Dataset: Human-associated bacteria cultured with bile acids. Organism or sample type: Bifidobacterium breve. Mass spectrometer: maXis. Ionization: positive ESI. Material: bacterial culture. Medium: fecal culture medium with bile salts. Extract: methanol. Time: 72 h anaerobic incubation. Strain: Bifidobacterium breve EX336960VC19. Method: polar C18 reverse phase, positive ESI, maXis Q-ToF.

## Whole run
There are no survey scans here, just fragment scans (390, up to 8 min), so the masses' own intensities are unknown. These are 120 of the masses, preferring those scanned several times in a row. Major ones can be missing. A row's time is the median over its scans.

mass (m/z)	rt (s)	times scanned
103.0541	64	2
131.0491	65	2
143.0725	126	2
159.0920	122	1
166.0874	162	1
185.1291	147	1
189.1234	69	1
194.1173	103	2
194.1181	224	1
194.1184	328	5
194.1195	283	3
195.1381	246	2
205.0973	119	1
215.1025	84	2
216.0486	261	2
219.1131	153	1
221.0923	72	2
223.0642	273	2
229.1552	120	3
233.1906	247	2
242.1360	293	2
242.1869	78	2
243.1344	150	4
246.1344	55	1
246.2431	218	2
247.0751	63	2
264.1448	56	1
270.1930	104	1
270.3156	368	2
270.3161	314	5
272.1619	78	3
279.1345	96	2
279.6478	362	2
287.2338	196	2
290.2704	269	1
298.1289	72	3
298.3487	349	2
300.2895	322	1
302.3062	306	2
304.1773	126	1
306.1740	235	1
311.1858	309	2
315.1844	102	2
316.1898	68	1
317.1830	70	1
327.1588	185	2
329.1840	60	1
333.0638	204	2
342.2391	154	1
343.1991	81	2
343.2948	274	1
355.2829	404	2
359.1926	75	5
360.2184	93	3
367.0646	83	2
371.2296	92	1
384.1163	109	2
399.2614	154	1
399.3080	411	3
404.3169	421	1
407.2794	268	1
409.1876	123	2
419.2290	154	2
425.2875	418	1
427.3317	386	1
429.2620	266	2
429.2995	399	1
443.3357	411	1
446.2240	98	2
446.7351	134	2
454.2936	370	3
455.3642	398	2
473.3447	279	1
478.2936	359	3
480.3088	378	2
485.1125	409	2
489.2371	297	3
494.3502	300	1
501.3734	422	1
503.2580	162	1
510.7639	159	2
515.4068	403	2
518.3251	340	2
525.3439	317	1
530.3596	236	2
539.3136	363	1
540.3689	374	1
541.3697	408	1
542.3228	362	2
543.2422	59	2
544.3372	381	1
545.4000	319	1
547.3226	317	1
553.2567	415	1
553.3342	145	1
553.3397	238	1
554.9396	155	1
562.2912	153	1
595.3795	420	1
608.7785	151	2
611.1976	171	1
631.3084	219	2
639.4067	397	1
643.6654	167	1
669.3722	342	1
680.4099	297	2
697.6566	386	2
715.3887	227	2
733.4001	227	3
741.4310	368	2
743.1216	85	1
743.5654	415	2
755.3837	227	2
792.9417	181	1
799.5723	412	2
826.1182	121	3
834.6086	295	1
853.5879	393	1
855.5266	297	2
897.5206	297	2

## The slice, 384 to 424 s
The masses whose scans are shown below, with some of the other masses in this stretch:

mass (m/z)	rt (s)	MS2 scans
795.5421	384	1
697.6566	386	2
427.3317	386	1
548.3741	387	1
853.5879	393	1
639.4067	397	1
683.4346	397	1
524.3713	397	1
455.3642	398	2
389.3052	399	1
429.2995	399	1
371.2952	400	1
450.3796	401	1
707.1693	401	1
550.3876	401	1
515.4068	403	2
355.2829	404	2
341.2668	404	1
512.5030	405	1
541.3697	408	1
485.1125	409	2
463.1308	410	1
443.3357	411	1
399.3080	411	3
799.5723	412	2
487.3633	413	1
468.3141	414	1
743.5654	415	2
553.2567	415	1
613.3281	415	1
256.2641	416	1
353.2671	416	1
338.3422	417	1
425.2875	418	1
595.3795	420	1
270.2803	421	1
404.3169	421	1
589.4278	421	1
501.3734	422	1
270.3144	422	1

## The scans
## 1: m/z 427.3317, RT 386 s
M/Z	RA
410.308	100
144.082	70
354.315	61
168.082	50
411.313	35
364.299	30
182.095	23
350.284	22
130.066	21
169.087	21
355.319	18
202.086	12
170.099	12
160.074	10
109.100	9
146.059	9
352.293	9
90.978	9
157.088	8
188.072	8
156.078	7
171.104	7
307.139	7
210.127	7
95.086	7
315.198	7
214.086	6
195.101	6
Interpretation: Tentative composition C27H43N2O2+. This scan alone may not settle the call.

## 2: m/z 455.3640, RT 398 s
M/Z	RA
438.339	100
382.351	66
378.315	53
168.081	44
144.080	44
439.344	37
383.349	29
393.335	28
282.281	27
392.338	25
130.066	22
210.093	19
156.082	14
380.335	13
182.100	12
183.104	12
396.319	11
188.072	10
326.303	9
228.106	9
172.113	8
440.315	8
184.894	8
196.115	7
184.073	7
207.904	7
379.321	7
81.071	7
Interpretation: Tentative composition C29H47N2O2+. This scan alone may not settle the call.

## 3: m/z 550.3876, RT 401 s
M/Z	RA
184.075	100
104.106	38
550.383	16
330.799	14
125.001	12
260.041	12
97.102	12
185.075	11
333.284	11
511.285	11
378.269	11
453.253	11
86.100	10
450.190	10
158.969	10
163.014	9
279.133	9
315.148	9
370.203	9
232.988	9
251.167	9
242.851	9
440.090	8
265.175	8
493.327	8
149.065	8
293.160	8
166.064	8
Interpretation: Fragments: 493.327 C25H50O7P+, 158.969 CH4O7P+. The ion is C28H57NO7P+.

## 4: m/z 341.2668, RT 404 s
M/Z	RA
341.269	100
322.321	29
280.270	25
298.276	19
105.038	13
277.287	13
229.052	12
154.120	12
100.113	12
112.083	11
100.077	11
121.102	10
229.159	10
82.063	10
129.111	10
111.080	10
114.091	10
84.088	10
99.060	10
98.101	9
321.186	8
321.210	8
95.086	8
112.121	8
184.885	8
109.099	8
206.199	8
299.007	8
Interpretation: By mass alone: 114.091 C6H12NO+, 100.113 C6H14N+, 100.077 C5H10NO+, 95.086 C7H11+.

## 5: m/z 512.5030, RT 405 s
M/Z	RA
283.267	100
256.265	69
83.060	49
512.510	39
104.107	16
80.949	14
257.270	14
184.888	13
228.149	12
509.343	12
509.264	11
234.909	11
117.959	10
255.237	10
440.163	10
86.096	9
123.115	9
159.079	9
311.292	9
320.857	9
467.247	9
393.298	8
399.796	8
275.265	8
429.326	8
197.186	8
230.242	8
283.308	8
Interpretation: The ion is C32H66NO3+. This scan alone may not settle the call. Some main peaks are unassigned, so the spectrum may be mixed.

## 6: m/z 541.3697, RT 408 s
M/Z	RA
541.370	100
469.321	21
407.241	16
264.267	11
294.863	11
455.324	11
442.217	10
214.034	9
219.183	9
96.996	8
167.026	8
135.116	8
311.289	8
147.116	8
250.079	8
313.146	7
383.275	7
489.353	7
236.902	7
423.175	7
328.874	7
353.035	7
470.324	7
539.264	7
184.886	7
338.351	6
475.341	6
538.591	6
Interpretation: By mass alone: 147.116 C11H15+, 135.116 C10H15+.

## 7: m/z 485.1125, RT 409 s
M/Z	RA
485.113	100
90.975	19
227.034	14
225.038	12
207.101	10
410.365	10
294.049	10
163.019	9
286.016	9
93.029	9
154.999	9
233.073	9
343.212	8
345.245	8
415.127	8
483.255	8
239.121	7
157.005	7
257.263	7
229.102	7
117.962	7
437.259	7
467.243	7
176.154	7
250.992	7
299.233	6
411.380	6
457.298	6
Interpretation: Tentative composition C23H21F3N2NaO3S+. This ion alone may not settle the call.

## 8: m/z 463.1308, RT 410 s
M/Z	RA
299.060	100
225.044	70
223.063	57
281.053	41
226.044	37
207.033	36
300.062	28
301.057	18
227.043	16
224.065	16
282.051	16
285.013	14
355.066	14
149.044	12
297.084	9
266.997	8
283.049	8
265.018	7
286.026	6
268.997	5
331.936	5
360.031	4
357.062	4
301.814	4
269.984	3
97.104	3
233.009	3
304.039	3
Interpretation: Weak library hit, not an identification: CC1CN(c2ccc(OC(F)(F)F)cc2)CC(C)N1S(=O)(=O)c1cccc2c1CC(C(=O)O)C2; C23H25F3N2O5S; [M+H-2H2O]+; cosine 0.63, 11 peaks.

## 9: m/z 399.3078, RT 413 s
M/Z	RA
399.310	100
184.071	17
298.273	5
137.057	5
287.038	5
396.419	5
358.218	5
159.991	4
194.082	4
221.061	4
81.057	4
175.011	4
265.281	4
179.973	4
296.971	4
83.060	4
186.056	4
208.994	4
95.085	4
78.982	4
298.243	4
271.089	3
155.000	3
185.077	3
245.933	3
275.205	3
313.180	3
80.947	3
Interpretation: By mass alone: 95.085 C7H11+, 83.060 C4H7N2+.

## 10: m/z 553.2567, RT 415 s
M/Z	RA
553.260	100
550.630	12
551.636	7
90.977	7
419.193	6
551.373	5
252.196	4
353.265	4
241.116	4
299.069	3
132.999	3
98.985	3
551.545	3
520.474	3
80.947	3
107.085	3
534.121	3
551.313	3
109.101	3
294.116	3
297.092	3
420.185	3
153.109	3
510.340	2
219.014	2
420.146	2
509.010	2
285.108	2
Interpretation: By mass alone: 109.101 C8H13+, 107.085 C8H11+.

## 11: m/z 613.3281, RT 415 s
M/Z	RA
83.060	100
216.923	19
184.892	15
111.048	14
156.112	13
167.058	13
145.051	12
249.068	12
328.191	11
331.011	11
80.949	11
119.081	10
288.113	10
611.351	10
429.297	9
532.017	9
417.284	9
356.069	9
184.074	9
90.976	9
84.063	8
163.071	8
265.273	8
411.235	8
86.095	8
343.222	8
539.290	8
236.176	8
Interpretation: Tentative composition C34H37N12+. This scan alone may not settle the call.

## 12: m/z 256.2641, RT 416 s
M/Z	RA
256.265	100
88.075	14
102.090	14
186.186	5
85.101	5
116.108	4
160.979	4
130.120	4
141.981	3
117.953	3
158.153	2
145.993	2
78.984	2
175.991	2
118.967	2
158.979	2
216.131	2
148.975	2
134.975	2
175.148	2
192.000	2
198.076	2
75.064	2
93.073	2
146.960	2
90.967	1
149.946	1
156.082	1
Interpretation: Assigned ions: 186.186 C11H24NO+, 102.090 C5H12NO+, 88.075 C4H10NO+, 85.101 C6H13+. Ion C16H34NO+, likely [M+H]+ of C16H33NO; structure open.

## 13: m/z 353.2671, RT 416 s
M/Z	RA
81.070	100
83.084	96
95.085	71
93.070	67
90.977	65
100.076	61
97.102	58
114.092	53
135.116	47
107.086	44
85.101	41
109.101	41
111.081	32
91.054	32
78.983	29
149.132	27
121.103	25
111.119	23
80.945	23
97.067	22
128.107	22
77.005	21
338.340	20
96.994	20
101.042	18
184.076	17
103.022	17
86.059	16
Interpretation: By mass alone: 100.076 C5H10NO+, 97.102 C7H13+, 95.085 C7H11+, 93.070 C7H9+, 81.070 C6H9+.

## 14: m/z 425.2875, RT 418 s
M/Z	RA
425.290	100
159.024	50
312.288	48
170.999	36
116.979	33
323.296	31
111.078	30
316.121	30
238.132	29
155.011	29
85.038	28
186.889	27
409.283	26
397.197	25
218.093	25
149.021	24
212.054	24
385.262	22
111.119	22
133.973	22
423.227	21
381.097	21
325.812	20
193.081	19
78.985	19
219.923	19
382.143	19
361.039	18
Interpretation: Tentative composition C22H42NaO6+. This scan alone may not settle the call. Some main peaks are unassigned, so the spectrum may be mixed.

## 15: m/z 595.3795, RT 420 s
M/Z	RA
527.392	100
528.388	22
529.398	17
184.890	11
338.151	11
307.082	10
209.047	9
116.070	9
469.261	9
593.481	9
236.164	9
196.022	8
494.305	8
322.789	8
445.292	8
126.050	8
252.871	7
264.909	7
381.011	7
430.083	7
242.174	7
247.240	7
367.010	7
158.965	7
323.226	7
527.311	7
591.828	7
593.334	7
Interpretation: By mass alone: 116.070 C5H10NO2+.

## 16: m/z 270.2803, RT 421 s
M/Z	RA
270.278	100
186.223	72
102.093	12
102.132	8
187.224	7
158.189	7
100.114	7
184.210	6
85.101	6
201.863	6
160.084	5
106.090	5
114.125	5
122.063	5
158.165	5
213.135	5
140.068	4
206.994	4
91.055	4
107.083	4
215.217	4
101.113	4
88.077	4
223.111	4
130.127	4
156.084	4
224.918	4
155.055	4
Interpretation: The ion is C17H36NO+. This scan alone may not settle the call.

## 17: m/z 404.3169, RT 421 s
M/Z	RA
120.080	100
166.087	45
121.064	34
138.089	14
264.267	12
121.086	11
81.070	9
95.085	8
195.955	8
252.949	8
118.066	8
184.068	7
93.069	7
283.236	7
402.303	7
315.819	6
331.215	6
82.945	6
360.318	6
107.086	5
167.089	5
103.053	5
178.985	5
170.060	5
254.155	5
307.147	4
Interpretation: Assigned product ions: 264.267 C18H34N+, 166.087 C9H12NO2+, 120.080 C8H10N+. Tentatively Phe-C16:0, CCCCCCCCCCCCCCCC(=O)NC(Cc1ccccc1)C(=O)O or a related isomer (C25H41NO3, [M+H]+). Class: Carboxylic acids and derivatives.

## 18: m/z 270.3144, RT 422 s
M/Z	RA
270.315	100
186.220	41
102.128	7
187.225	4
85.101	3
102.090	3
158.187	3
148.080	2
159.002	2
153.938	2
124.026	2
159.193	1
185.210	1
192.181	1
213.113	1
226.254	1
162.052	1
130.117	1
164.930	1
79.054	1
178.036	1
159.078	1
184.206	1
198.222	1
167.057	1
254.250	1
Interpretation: The ion is C18H40N+. This scan alone may not settle the call.

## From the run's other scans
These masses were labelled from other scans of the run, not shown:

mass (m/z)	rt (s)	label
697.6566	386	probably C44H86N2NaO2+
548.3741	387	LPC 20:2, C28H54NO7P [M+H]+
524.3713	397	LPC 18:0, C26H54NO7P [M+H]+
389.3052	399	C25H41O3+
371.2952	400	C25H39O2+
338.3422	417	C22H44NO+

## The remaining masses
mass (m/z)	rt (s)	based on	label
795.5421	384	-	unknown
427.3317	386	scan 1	tentatively C27H43N2O2+
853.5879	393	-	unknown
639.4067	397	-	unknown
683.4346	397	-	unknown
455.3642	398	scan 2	tentatively C29H47N2O2+
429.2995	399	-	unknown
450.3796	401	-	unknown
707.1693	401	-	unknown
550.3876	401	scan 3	probably C28H57NO7P+
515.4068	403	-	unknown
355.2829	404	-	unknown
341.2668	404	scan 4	unknown
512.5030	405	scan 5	probably C32H66NO3+ (the spectrum may be mixed)
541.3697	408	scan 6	unknown
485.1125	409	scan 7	tentatively C23H21F3N2NaO3S+
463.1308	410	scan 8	unknown
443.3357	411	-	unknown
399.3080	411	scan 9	unknown
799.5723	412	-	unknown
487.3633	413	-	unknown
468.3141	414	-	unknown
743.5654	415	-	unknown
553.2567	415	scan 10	unknown
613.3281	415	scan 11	tentatively C34H37N12+
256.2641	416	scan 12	probably C16H33NO [M+H]+
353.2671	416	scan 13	unknown
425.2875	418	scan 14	tentatively C22H42NaO6+ (the spectrum may be mixed)
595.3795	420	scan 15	unknown
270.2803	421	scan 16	probably C17H36NO+
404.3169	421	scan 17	tentatively Phe-C16:0 or an isomer, C25H41NO3 [M+H]+
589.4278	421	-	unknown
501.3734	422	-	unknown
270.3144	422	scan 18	probably C18H40N+